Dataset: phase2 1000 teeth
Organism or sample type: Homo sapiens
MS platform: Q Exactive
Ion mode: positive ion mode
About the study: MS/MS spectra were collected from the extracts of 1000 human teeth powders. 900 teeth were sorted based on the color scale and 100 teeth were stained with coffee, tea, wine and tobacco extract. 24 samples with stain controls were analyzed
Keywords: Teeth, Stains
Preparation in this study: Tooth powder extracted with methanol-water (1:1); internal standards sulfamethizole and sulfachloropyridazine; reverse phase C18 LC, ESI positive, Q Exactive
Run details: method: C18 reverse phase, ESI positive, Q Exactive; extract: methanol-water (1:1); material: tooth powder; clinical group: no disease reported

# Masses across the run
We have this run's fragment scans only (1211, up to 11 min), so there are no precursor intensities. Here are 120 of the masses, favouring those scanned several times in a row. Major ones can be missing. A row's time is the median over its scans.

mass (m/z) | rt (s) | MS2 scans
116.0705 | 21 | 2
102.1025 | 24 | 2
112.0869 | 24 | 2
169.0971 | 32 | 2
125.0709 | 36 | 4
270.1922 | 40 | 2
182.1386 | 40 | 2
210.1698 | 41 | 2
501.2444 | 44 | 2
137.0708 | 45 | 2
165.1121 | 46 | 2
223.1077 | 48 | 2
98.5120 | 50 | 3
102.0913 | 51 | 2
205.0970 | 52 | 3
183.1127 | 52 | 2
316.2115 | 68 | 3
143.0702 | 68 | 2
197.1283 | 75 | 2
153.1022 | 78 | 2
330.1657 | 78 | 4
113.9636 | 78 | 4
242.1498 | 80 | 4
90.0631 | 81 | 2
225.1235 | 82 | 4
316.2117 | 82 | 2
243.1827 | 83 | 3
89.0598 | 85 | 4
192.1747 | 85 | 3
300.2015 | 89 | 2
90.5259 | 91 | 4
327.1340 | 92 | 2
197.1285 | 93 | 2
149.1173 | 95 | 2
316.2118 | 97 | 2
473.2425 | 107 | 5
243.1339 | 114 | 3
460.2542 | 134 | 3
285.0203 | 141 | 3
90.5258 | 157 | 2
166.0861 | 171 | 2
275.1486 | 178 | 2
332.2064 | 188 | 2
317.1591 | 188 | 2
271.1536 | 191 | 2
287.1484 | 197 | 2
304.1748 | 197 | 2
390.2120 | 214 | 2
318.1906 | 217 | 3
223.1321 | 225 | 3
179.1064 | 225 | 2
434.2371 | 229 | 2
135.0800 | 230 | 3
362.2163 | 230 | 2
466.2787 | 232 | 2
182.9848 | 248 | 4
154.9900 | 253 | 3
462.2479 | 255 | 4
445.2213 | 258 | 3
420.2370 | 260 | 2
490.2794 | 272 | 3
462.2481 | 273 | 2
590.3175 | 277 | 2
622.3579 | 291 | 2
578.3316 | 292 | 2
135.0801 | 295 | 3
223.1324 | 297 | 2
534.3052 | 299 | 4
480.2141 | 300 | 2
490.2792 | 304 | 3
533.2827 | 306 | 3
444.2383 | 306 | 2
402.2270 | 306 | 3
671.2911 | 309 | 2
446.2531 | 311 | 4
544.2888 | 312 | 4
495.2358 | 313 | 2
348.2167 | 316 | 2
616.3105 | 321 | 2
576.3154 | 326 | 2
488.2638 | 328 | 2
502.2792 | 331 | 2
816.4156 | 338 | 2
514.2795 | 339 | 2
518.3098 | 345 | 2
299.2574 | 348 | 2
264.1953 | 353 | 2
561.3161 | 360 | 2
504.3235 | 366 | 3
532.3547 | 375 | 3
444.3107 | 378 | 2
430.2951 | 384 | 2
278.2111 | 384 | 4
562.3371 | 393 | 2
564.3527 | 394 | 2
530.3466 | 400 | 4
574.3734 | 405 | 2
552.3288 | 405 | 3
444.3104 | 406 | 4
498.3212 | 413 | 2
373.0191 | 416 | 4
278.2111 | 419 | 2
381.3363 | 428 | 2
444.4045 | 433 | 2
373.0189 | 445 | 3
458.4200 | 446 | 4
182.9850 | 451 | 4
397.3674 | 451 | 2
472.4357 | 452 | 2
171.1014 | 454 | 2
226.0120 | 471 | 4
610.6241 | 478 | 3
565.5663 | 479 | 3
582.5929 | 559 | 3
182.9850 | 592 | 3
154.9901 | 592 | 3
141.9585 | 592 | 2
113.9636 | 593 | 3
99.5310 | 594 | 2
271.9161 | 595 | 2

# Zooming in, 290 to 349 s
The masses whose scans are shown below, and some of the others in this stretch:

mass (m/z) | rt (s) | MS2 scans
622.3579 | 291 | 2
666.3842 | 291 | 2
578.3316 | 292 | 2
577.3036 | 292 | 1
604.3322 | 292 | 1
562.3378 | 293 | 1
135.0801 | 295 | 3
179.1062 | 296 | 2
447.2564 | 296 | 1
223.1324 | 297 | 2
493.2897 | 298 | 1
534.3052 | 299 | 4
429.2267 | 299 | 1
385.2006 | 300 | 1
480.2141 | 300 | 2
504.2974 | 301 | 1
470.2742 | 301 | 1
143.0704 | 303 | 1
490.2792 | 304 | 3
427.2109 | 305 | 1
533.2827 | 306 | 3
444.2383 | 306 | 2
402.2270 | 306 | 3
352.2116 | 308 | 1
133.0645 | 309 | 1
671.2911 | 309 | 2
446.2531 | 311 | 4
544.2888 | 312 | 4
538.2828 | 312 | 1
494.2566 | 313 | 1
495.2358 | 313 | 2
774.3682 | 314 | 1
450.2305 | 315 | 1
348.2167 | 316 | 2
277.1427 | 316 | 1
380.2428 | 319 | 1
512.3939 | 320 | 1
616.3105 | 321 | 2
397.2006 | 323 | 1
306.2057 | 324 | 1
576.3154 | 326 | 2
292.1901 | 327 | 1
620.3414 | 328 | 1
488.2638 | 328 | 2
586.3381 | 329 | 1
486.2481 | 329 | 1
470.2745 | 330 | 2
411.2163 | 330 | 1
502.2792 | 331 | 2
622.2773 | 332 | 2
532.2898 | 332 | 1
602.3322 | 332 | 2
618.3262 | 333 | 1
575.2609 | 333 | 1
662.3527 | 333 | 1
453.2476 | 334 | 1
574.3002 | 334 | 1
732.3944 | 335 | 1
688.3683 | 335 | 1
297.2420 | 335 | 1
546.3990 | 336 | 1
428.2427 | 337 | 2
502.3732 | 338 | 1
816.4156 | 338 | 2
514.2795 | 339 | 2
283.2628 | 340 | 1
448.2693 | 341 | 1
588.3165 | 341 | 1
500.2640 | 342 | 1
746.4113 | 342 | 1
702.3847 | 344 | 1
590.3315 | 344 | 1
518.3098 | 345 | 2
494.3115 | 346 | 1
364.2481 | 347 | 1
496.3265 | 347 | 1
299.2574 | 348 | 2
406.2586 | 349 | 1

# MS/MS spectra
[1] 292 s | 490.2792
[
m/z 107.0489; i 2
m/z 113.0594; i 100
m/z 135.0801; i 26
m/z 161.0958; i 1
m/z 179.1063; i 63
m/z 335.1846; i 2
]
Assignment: Likely formula C27H36O7 ([M+NH4]+, ion C27H40NO7+). Likely class: Benzene and substituted derivatives.
Peak formulas, by exact mass:
  113.0594 = C6H9O2+
  135.0801 = C9H11O+
  179.1063 = C11H15O2+

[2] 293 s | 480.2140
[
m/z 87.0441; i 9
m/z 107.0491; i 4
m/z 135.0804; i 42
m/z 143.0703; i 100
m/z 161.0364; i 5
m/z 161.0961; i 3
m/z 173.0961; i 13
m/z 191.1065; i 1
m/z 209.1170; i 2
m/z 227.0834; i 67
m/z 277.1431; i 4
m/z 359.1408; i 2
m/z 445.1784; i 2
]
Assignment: Likely formula C25H31ClO6 ([M+NH4]+, ion C25H35ClNO6+). Likely class: Benzene and substituted derivatives.
Peak formulas, by exact mass:
  87.0441 = C4H7O2+
  135.0804 = C9H11O+
  143.0703 = C7H11O3+
  161.0364 = C7H10ClO2+
  173.0961 = C12H13O+
  227.0834 = C12H16ClO2+
Ranked candidates for C25H31ClO6 [M+NH4]+:
  C=C(C)C(=O)OCC(O)COc1ccc(C(C)(C)c2ccc(OCC(O)CCl)cc2)cc1 (in silico), p=0.19
  CC=CC(=O)OCC(O)COc1ccc(C(C)(C)c2ccc(OCC(O)CCl)cc2)cc1 (in silico), p=0.04
  other, p=0.77

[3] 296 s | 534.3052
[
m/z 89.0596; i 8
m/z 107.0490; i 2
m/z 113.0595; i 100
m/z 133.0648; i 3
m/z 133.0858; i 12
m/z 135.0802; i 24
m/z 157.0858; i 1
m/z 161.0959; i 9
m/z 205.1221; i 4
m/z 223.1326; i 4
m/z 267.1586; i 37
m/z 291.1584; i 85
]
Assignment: Likely formula C29H40O8 ([M+NH4]+, ion C29H44NO8+). Likely class: Benzene and substituted derivatives.
Peak formulas, by exact mass:
  113.0595 = C6H9O2+
  135.0802 = C9H11O+
  161.0959 = C11H13O+
  267.1586 = C15H23O4+
  291.1584 = C17H23O4+
Ranked candidates for C29H40O8 [M+NH4]+:
  C=C(C)C(=O)OCCOCCOc1ccc(C(C)(C)c2ccc(OCCOCCOCCO)cc2)cc1 (in silico), p=0.21
  other, p=0.79

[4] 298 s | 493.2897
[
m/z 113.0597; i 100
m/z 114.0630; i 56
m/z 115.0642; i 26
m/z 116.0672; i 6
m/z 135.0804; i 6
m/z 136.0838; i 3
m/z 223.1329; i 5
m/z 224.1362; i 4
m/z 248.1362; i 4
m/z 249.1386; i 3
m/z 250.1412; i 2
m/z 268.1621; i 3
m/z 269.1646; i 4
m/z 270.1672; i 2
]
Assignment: Best ion formula, uncertain: C26H41N2O7+. This ion alone may not settle the call.
Peak formulas, by exact mass:
  113.0597 = C6H9O2+
  135.0804 = C9H11O+
  223.1329 = C13H19O3+
  269.1646 = C17H21N2O+

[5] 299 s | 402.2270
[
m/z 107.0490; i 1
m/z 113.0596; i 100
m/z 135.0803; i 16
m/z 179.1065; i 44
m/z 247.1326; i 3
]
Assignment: Likely formula C23H28O5 ([M+NH4]+, ion C23H32NO5+). Likely class: Benzene and substituted derivatives.
Peak formulas, by exact mass:
  113.0596 = C6H9O2+
  135.0803 = C9H11O+
  179.1065 = C11H15O2+
Ranked candidates for C23H28O5 [M+NH4]+:
  C=C(C)C(=O)OCCOc1ccc(C(C)(C)c2ccc(OCCO)cc2)cc1 (in silico), p=0.20
  other, p=0.80

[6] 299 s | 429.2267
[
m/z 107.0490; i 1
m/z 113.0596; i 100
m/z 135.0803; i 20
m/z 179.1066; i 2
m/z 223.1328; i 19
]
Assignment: Likely formula C25H32O6 ([M+H]+, ion C25H33O6+). Likely class: Benzene and substituted derivatives.
Peak formulas, by exact mass:
  113.0596 = C6H9O2+
  135.0803 = C9H11O+
  223.1328 = C13H19O3+
Ranked candidates for C25H32O6 [M+H]+:
  C=C(C)C(=O)OCCOc1ccc(C(C)(C)c2ccc(OCCOCCO)cc2)cc1 (in silico), p=0.15
  other, p=0.85

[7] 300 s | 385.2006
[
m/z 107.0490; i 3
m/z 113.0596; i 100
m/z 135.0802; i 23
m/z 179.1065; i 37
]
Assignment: Likely formula C23H28O5 ([M+H]+, ion C23H29O5+). Likely class: Benzene and substituted derivatives.
Peak formulas, by exact mass:
  113.0596 = C6H9O2+
  135.0802 = C9H11O+
  179.1065 = C11H15O2+
Ranked candidates for C23H28O5 [M+H]+:
  C=C(C)C(=O)OCCOc1ccc(C(C)(C)c2ccc(OCCO)cc2)cc1 (in silico), p=0.19
  other, p=0.81

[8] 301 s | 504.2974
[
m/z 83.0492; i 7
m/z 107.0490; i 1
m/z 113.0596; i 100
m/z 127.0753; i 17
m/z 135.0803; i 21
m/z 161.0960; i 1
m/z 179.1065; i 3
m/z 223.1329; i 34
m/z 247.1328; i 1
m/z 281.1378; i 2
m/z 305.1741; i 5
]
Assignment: Likely formula C28H38O7 ([M+NH4]+, ion C28H42NO7+). Likely class: Benzene and substituted derivatives.
Peak formulas, by exact mass:
  83.0492 = C5H7O+
  113.0596 = C6H9O2+
  127.0753 = C7H11O2+
  135.0803 = C9H11O+
  223.1329 = C13H19O3+
  305.1741 = C18H25O4+

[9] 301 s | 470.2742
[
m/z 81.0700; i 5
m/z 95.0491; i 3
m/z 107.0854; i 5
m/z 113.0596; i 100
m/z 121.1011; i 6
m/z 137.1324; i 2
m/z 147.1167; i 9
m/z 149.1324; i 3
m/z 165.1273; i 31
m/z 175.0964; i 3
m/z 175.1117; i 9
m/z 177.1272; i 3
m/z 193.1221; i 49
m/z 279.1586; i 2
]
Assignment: Likely formula C24H36O8 ([M+NH4]+, ion C24H40NO8+).
Peak formulas, by exact mass:
  81.0700 = C6H9+
  107.0854 = C8H11+
  113.0596 = C6H9O2+
  121.1011 = C9H13+
  147.1167 = C11H15+
  165.1273 = C11H17O+
  175.1117 = C12H15O+
  193.1221 = C12H17O2+

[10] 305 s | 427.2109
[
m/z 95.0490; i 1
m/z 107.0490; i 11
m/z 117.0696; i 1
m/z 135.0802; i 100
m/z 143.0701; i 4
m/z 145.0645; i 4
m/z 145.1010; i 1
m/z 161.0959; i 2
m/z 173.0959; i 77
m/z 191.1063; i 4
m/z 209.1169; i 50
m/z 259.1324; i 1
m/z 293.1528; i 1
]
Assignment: Ion formula C25H31O6+; adduct and structure open. Likely class: Benzene and substituted derivatives.
Peak formulas, by exact mass:
  107.0490 = C7H7O+
  135.0802 = C9H11O+
  143.0701 = C7H11O3+
  173.0959 = C12H13O+
  209.1169 = C12H17O3+

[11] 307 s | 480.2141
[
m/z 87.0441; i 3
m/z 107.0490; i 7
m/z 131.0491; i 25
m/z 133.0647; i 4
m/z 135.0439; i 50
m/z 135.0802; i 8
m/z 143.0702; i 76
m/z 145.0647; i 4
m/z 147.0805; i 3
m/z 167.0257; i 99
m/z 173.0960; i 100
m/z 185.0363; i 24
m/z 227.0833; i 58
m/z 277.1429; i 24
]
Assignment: Likely formula C25H31ClO6 ([M+NH4]+, ion C25H35ClNO6+). Likely class: Benzene and substituted derivatives.
Peak formulas, by exact mass:
  107.0490 = C7H7O+
  131.0491 = C9H7O+
  135.0439 = C8H7O2+
  135.0802 = C9H11O+
  143.0702 = C7H11O3+
  167.0257 = C9H8ClO+
  173.0960 = C12H13O+
  185.0363 = C9H10ClO2+
  227.0833 = C12H16ClO2+
  277.1429 = C16H21O4+
Ranked candidates for C25H31ClO6 [M+NH4]+:
  C=C(C)C(=O)OCC(O)COc1ccc(C(C)(C)c2ccc(OCC(O)CCl)cc2)cc1 (in silico), p=0.22
  other, p=0.78

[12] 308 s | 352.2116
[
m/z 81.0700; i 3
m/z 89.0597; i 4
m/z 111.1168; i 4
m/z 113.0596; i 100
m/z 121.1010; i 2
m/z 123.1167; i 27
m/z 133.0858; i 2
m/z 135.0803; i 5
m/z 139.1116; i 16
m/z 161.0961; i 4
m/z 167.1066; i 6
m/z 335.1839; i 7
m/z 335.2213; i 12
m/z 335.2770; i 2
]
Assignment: Likely formula C19H26O5 ([M+NH4]+, ion C19H30NO5+).
Peak formulas, by exact mass:
  113.0596 = C6H9O2+
  123.1167 = C9H15+
  135.0803 = C9H11O+
  139.1116 = C9H15O+
  167.1066 = C10H15O2+
  335.1839 = C19H27O5+

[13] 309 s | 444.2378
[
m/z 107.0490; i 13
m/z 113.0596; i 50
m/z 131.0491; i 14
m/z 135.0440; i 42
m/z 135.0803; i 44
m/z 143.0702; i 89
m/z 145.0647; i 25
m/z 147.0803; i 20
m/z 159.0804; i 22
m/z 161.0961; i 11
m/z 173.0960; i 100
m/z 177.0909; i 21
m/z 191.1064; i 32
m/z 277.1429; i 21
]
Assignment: Likely formula C25H30O6 ([M+NH4]+, ion C25H34NO6+). Likely class: Benzene and substituted derivatives.
Peak formulas, by exact mass:
  107.0490 = C7H7O+
  113.0596 = C6H9O2+
  131.0491 = C9H7O+
  135.0440 = C8H7O2+
  135.0803 = C9H11O+
  143.0702 = C7H11O3+
  145.0647 = C10H9O+
  147.0803 = C10H11O+
  159.0804 = C11H11O+
  161.0961 = C11H13O+
  173.0960 = C12H13O+
  177.0909 = C11H13O2+
  191.1064 = C12H15O2+
  277.1429 = C16H21O4+
Ranked candidates for C25H30O6 [M+NH4]+:
  C=C(C)C(=O)OCC(O)COc1ccc(C(C)(C)c2ccc(OCC3CO3)cc2)cc1, p=0.49
  other, p=0.51

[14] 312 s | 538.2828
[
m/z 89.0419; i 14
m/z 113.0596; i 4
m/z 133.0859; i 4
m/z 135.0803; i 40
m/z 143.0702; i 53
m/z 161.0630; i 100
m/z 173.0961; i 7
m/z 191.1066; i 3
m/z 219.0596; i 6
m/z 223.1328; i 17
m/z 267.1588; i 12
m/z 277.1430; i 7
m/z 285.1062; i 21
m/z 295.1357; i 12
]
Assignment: Likely formula C28H40O7S ([M+NH4]+, ion C28H44NO7S+). Likely class: Benzene and substituted derivatives.
Peak formulas, by exact mass:
  89.0419 = C4H9S+
  113.0596 = C6H9O2+
  135.0803 = C9H11O+
  143.0702 = C7H11O3+
  161.0630 = C7H13O2S+
  173.0961 = C12H13O+
  223.1328 = C13H19O3+
  267.1588 = C15H23O4+
  277.1430 = C16H21O4+
  295.1357 = C16H23O3S+

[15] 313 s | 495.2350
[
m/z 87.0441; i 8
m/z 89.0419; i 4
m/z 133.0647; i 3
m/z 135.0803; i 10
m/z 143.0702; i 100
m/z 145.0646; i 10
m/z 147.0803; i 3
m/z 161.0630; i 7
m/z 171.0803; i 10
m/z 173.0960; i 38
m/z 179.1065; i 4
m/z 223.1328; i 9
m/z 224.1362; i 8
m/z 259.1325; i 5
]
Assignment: Ion formula C29H35O7+; adduct and structure open. Likely class: Benzene and substituted derivatives.
Peak formulas, by exact mass:
  87.0441 = C4H7O2+
  135.0803 = C9H11O+
  143.0702 = C7H11O3+
  145.0646 = C10H9O+
  171.0803 = C12H11O+
  173.0960 = C12H13O+
  223.1328 = C13H19O3+
  259.1325 = C16H19O3+

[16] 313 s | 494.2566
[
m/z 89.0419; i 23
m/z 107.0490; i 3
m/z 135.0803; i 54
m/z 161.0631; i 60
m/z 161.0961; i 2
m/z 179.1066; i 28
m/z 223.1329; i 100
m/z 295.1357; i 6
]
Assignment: Ranked ion formulas (unconfirmed): C26H40NO6S+, score 0.81. Top candidate: [M+H]+ of C26H39NO6S. Under C26H40NO6S+: fragment formulas: 295.1357 C16H23O3S+, 223.1329 C13H19O3+, 179.1066 C11H15O2+, 161.0631 C7H13O2S+, 135.0803 C9H11O+, 89.0419 C4H9S+.

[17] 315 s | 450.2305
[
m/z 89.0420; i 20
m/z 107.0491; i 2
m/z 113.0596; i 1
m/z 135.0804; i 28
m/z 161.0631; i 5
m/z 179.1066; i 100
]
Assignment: Ranked ion formulas (unconfirmed): C24H36NO5S+, score 0.84. Under C24H36NO5S+: assigned product ions: 179.1066 C11H15O2+, 161.0631 C7H13O2S+, 135.0804 C9H11O+, 89.0420 C4H9S+.

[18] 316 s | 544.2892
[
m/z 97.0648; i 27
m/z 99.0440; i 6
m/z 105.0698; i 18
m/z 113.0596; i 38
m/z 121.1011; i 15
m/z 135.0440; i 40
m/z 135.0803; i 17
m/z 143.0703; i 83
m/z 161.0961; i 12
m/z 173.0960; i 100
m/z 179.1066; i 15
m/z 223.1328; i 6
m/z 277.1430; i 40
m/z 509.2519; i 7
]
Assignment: Likely formula C30H38O8 ([M+NH4]+, ion C30H42NO8+). Likely class: Benzene and substituted derivatives.
Peak formulas, by exact mass:
  97.0648 = C6H9O+
  99.0440 = C5H7O2+
  105.0698 = C8H9+
  113.0596 = C6H9O2+
  121.1011 = C9H13+
  135.0440 = C8H7O2+
  135.0803 = C9H11O+
  143.0703 = C7H11O3+
  161.0961 = C11H13O+
  173.0960 = C12H13O+
  179.1066 = C11H15O2+
  223.1328 = C13H19O3+
  277.1430 = C16H21O4+
  509.2519 = C30H37O7+
Ranked candidates for C30H38O8 [M+NH4]+:
  C=C(C)C(=O)OCC(O)COc1ccc(C(C)(C)c2ccc(OCC(COC(=O)C(=C)C)OC)cc2)cc1 (in silico), p=0.09
  C=C(C)C(=O)OCC(O)COc1ccc(C(C)(C)c2ccc(OCC(COC)OC(=O)C(=C)C)cc2)cc1 (in silico), p=0.06
  C=C(C)C(=O)OCC(O)COc1ccc(C(C)(C)c2ccc(OCC(O)COC(=O)C(=C)C)cc2C)cc1, p=0.05
  other, p=0.80

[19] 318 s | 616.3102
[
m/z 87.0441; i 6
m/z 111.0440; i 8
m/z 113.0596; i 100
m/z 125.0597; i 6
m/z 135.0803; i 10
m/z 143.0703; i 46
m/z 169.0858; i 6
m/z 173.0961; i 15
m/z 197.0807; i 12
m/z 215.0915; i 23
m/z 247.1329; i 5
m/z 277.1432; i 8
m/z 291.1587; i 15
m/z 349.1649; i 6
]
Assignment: Likely formula C33H42O10 ([M+NH4]+, ion C33H46NO10+). Likely class: Benzene and substituted derivatives.
Peak formulas, by exact mass:
  87.0441 = C4H7O2+
  111.0440 = C6H7O2+
  113.0596 = C6H9O2+
  125.0597 = C7H9O2+
  135.0803 = C9H11O+
  143.0703 = C7H11O3+
  169.0858 = C9H13O3+
  173.0961 = C12H13O+
  197.0807 = C10H13O4+
  215.0915 = C10H15O5+
  247.1329 = C15H19O3+
  277.1432 = C16H21O4+
  291.1587 = C17H23O4+
  349.1649 = C19H25O6+

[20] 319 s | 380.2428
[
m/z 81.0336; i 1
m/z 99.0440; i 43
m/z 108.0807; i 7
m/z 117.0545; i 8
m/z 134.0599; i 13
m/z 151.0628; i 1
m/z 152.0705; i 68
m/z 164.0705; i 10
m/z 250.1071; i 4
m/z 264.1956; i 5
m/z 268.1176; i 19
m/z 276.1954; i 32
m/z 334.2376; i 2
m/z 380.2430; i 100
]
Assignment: Likely formula C21H33NO5 ([M+H]+, ion C21H34NO5+). Likely class: Benzene and substituted derivatives.
Peak formulas, by exact mass:
  99.0440 = C5H7O2+
  108.0807 = C7H10N+
  117.0545 = C5H9O3+
  134.0599 = C8H8NO+
  152.0705 = C8H10NO2+
  164.0705 = C9H10NO2+
  250.1071 = C13H16NO4+
  264.1956 = C16H26NO2+
  268.1176 = C13H18NO5+
  276.1954 = C17H26NO2+
  380.2430 = precursor

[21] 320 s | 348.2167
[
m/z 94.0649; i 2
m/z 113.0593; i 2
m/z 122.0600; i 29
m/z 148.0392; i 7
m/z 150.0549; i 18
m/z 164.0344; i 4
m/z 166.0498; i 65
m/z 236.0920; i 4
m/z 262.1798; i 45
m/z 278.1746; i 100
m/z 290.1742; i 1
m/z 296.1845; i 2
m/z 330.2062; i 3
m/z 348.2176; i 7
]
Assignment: Ion formula C20H30NO4+; adduct and structure open. Likely class: Benzene and substituted derivatives.
Peak formulas, by exact mass:
  122.0600 = C7H8NO+
  148.0392 = C8H6NO2+
  150.0549 = C8H8NO2+
  166.0498 = C8H8NO3+
  262.1798 = C16H24NO2+
  278.1746 = C16H24NO3+
  348.2176 = precursor

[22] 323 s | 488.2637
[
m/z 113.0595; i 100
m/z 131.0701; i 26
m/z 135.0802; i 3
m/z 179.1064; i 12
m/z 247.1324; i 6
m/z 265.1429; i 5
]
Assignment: Likely formula C27H34O7 ([M+NH4]+, ion C27H38NO7+). Likely class: Benzene and substituted derivatives.
Peak formulas, by exact mass:
  113.0595 = C6H9O2+
  131.0701 = C6H11O3+
  179.1064 = C11H15O2+
  247.1324 = C15H19O3+
  265.1429 = C15H21O4+

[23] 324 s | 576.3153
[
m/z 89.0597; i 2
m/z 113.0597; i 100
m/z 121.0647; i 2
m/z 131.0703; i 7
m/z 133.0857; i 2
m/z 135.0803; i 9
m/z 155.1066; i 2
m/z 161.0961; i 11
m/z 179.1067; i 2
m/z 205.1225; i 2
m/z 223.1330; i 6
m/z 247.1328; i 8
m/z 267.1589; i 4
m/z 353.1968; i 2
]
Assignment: Likely formula C31H42O9 ([M+NH4]+, ion C31H46NO9+). Likely class: Benzene and substituted derivatives. This scan alone may not settle the call.
Peak formulas, by exact mass:
  113.0597 = C6H9O2+
  131.0703 = C6H11O3+
  135.0803 = C9H11O+
  161.0961 = C11H13O+
  223.1330 = C13H19O3+
  247.1328 = C15H19O3+
  267.1589 = C15H23O4+
Ranked candidates for C31H42O9 [M+NH4]+:
  C=C(C)C(=O)OCCOCCOCCOc1ccc(C(C)(C)c2ccc(OCCOCCOC(C)=O)cc2)cc1 (in silico), p=0.10
  C=C(C)C(=O)OCCOCCOc1ccc(C(C)(C)c2ccc(OCCOCCOCCOC(C)=O)cc2)cc1 (in silico), p=0.07
  other, p=0.83

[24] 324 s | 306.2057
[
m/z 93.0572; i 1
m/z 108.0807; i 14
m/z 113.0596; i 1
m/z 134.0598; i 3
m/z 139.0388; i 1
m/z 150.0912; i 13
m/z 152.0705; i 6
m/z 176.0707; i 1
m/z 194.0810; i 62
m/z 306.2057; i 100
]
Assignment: Likely formula C18H27NO3 ([M+H]+, ion C18H28NO3+). Likely class: Benzene and substituted derivatives.
Peak formulas, by exact mass:
  108.0807 = C7H10N+
  134.0598 = C8H8NO+
  150.0912 = C9H12NO+
  152.0705 = C8H10NO2+
  194.0810 = C10H12NO3+
  306.2057 = precursor

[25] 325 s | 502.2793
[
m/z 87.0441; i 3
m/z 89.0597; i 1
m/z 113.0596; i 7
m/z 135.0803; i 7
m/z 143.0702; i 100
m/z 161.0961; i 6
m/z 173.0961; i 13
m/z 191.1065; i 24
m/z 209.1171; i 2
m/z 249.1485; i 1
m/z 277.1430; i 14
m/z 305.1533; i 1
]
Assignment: Likely formula C28H36O7 ([M+NH4]+, ion C28H40NO7+). Likely class: Benzene and substituted derivatives.
Peak formulas, by exact mass:
  113.0596 = C6H9O2+
  135.0803 = C9H11O+
  143.0702 = C7H11O3+
  161.0961 = C11H13O+
  173.0961 = C12H13O+
  191.1065 = C12H15O2+
  277.1430 = C16H21O4+

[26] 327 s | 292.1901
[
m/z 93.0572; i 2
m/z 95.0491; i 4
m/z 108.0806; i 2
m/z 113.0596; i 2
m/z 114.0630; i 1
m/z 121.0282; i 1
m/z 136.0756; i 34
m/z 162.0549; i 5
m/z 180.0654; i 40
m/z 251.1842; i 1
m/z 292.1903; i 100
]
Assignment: Likely formula C17H25NO3 ([M+H]+, ion C17H26NO3+). Likely class: Benzene and substituted derivatives.
Peak formulas, by exact mass:
  95.0491 = C6H7O+
  108.0806 = C7H10N+
  113.0596 = C6H9O2+
  136.0756 = C8H10NO+
  162.0549 = C9H8NO2+
  180.0654 = C9H10NO3+
  292.1903 = precursor
Ranked candidates for C17H25NO3 [M+H]+:
  octyl 4-acetamidobenzoate, CCCCCCCCOC(=O)c1ccc(NC(C)=O)cc1 (in silico), p=0.14
  CCCCCCCCOC(=O)c1ccc(N(C)C=O)cc1 (in silico), p=0.05
  other, p=0.81

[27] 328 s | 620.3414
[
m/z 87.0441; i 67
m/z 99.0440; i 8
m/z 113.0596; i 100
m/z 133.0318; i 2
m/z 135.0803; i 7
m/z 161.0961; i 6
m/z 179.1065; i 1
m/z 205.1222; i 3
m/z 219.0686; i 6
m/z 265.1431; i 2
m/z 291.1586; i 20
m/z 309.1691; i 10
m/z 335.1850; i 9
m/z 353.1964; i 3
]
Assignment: Likely formula C33H46O10 ([M+NH4]+, ion C33H50NO10+). Likely class: Benzene and substituted derivatives.
Peak formulas, by exact mass:
  87.0441 = C4H7O2+
  99.0440 = C5H7O2+
  113.0596 = C6H9O2+
  135.0803 = C9H11O+
  161.0961 = C11H13O+
  291.1586 = C17H23O4+
  309.1691 = C17H25O5+
  335.1850 = C19H27O5+

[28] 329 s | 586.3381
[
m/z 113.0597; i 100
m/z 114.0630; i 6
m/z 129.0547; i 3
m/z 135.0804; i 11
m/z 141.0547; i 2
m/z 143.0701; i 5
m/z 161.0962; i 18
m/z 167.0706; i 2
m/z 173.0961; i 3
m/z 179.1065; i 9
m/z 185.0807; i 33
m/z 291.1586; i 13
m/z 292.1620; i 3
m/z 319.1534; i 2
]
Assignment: Ranked ion formulas (unconfirmed): C33H48NO8+, score 0.46.

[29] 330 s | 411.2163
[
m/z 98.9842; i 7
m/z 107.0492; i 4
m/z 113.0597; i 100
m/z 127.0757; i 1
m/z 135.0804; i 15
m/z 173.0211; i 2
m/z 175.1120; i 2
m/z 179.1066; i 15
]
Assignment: Best ion formula, uncertain: C25H31O5+.
Peak formulas, by exact mass:
  113.0597 = C6H9O2+
  135.0804 = C9H11O+
  179.1066 = C11H15O2+
Ranked candidates for C25H30O5 [M+H]+:
  C=C(C)C(=O)OCCOCCOc1ccc(C(=O)c2ccccc2C(C)(C)C)cc1, p=0.11
  other, p=0.89

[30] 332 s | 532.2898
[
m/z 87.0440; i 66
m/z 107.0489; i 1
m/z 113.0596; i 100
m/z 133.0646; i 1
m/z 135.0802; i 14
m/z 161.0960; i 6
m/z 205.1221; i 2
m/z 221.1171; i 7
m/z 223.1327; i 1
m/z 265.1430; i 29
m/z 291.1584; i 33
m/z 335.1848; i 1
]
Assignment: Likely formula C29H38O8 ([M+NH4]+, ion C29H42NO8+). Likely class: Benzene and substituted derivatives.
Peak formulas, by exact mass:
  87.0440 = C4H7O2+
  113.0596 = C6H9O2+
  135.0802 = C9H11O+
  161.0960 = C11H13O+
  221.1171 = C13H17O3+
  265.1430 = C15H21O4+
  291.1584 = C17H23O4+
Ranked candidates for C29H38O8 [M+NH4]+:
  C=C(C)C(=O)OCCOCCOc1ccc(C(C)(C)c2ccc(OCCOCCOC(C)=O)cc2)cc1 (in silico), p=0.22
  other, p=0.78

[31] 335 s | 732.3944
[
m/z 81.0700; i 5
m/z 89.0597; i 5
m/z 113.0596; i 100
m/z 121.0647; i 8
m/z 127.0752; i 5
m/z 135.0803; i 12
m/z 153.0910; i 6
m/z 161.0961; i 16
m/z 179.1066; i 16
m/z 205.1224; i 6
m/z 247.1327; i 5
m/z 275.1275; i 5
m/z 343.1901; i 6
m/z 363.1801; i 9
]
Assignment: Likely formula C39H54O12 ([M+NH4]+, ion C39H58NO12+). Likely class: Benzene and substituted derivatives.
Peak formulas, by exact mass:
  81.0700 = C6H9+
  89.0597 = C4H9O2+
  113.0596 = C6H9O2+
  121.0647 = C8H9O+
  127.0752 = C7H11O2+
  135.0803 = C9H11O+
  153.0910 = C9H13O2+
  161.0961 = C11H13O+
  179.1066 = C11H15O2+
  205.1224 = C13H17O2+
  247.1327 = C15H19O3+
  275.1275 = C16H19O4+
  343.1901 = C21H27O4+
  363.1801 = C20H27O6+

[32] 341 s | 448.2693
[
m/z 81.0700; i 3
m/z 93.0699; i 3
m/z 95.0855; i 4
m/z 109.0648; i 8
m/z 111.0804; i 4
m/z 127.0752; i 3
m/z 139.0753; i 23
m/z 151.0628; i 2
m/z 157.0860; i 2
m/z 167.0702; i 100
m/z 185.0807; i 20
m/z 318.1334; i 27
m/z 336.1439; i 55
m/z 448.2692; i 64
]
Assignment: Likely formula C25H37NO6 ([M+H]+, ion C25H38NO6+).
Peak formulas, by exact mass:
  109.0648 = C7H9O+
  111.0804 = C7H11O+
  139.0753 = C8H11O2+
  167.0702 = C9H11O3+
  185.0807 = C9H13O4+
  318.1334 = C17H20NO5+
  336.1439 = C17H22NO6+
  448.2692 = precursor

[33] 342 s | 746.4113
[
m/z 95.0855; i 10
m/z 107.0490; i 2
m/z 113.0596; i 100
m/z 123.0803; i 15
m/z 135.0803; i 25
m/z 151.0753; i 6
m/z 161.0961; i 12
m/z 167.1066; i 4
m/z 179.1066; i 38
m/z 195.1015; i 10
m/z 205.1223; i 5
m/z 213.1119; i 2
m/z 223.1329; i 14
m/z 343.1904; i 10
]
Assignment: Best ion formula, uncertain: C40H60NO12+.
Peak formulas, by exact mass:
  95.0855 = C7H11+
  113.0596 = C6H9O2+
  123.0803 = C8H11O+
  135.0803 = C9H11O+
  151.0753 = C9H11O2+
  161.0961 = C11H13O+
  167.1066 = C10H15O2+
  179.1066 = C11H15O2+
  195.1015 = C11H15O3+
  205.1223 = C13H17O2+
  223.1329 = C13H19O3+
  343.1904 = C21H27O4+

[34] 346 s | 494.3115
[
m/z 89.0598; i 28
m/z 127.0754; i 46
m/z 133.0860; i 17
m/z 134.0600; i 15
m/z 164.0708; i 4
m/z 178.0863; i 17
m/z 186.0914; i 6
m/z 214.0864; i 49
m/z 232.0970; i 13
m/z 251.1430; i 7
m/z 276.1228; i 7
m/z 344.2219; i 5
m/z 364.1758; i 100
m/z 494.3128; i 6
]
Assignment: Ranked ion formulas (unconfirmed): C27H44NO7+, score 0.79. Under C27H44NO7+: peaks explained: 364.1758 C19H26NO6+, 344.2219 C21H30NO3+, 276.1228 C15H18NO4+, 251.1430 C18H19O+, 232.0970 C13H14NO3+, 214.0864 C13H12NO2+, 186.0914 C12H12NO+, 178.0863 C10H12NO2+, 134.0600 C8H8NO+, 127.0754 C7H11O2+.

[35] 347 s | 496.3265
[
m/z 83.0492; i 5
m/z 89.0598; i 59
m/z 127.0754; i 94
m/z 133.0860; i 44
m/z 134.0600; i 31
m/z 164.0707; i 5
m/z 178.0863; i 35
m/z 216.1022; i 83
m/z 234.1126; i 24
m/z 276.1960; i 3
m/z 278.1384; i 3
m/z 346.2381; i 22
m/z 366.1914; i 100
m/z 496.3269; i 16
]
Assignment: Likely formula C27H45NO7 ([M+H]+, ion C27H46NO7+). Likely class: Benzene and substituted derivatives.
Peak formulas, by exact mass:
  83.0492 = C5H7O+
  127.0754 = C7H11O2+
  134.0600 = C8H8NO+
  164.0707 = C9H10NO2+
  178.0863 = C10H12NO2+
  216.1022 = C13H14NO2+
  234.1126 = C13H16NO3+
  346.2381 = C21H32NO3+
  366.1914 = C19H28NO6+
  496.3269 = precursor

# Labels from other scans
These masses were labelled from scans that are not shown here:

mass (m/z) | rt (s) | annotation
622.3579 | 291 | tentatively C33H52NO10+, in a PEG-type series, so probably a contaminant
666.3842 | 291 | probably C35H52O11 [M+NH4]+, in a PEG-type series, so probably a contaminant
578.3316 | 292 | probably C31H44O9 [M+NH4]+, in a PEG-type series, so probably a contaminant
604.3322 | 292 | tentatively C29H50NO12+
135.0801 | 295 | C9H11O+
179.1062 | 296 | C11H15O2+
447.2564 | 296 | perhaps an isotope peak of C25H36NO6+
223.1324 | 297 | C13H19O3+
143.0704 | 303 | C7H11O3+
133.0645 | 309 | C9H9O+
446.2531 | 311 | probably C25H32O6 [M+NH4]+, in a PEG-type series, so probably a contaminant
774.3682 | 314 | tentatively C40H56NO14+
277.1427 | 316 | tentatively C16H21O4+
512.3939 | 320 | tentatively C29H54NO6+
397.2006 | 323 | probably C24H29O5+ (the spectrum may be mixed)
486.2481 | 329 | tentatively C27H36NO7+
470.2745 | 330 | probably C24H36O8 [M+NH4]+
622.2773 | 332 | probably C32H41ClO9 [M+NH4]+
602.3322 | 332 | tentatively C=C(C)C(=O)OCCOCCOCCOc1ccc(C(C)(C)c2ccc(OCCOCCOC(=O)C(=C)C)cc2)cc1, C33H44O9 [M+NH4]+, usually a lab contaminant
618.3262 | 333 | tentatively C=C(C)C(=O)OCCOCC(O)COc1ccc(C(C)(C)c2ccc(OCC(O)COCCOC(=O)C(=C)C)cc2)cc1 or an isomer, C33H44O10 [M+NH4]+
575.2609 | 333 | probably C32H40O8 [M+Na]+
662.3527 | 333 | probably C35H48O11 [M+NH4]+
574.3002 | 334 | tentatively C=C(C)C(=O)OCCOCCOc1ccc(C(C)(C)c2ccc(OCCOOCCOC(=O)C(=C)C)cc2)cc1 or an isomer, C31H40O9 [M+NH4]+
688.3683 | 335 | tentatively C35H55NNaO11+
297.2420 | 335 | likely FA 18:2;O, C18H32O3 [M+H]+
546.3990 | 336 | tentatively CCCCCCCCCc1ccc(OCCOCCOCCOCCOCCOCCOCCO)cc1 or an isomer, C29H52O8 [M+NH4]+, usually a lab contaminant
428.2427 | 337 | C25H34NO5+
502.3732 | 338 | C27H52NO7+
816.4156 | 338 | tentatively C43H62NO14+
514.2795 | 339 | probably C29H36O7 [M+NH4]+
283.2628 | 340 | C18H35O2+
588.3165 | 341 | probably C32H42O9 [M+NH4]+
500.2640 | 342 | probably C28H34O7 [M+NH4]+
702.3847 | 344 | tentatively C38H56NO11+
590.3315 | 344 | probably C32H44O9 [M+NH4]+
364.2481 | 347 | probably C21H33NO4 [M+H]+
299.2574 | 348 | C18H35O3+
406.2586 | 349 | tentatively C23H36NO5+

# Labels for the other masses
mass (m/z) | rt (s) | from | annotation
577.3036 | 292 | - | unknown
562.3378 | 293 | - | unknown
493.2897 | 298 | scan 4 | tentatively C26H41N2O7+
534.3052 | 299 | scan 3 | probably C29H40O8 [M+NH4]+, in a PEG-type series, so probably a contaminant
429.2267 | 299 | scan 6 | probably C25H32O6 [M+H]+
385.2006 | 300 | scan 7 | probably C23H28O5 [M+H]+
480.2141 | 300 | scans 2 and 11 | probably C25H31ClO6 [M+NH4]+
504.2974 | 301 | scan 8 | probably C28H38O7 [M+NH4]+
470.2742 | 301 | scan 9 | probably C24H36O8 [M+NH4]+
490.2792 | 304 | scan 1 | probably C27H36O7 [M+NH4]+, in a PEG-type series, so probably a contaminant
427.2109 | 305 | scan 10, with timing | probably [M+H]+ of the molecule that gives 444.2383 (C25H30O6)
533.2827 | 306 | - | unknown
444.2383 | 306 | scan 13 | probably C25H30O6 [M+NH4]+
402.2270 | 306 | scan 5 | probably C23H28O5 [M+NH4]+, in a PEG-type series, so probably a contaminant
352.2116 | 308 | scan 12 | probably C19H26O5 [M+NH4]+
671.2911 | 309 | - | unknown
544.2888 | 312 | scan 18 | probably C30H38O8 [M+NH4]+
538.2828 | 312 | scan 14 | probably C28H40O7S [M+NH4]+
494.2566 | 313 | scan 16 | unknown
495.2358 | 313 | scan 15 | C29H35O7+
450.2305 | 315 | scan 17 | unknown
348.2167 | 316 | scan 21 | C20H30NO4+
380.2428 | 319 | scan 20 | probably C21H33NO5 [M+H]+
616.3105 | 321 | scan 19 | probably C33H42O10 [M+NH4]+
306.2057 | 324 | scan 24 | probably C18H27NO3 [M+H]+
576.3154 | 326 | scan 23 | probably C31H42O9 [M+NH4]+
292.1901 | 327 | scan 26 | probably C17H25NO3 [M+H]+
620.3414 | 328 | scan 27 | probably C33H46O10 [M+NH4]+
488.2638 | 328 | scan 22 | probably C27H34O7 [M+NH4]+
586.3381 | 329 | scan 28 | unknown
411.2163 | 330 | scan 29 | tentatively C25H31O5+
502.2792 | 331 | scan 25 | probably C28H36O7 [M+NH4]+
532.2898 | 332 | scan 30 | probably C29H38O8 [M+NH4]+
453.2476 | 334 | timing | probably [M+H]+ of the molecule that gives 470.2745 (C24H36O8)
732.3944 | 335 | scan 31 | probably C39H54O12 [M+NH4]+
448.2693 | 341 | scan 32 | probably C25H37NO6 [M+H]+
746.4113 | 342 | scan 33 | tentatively C40H60NO12+
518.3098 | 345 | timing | probably [M+Na]+ of the molecule that gives 496.3265 (C27H45NO7)
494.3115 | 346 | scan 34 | unknown
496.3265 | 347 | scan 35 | probably C27H45NO7 [M+H]+

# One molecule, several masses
- At 306 s, 2 masses probably come from one molecule, C25H30O6: 444.2383 [M+NH4]+ and 427.2109 [M+H]+.
- At 330 s, 2 masses probably come from one molecule, C24H36O8: 470.2745 [M+NH4]+ and 453.2476 [M+H]+.
- At 347 s, 2 masses probably come from one molecule, C27H45NO7: 496.3265 [M+H]+ and 518.3098 [M+Na]+.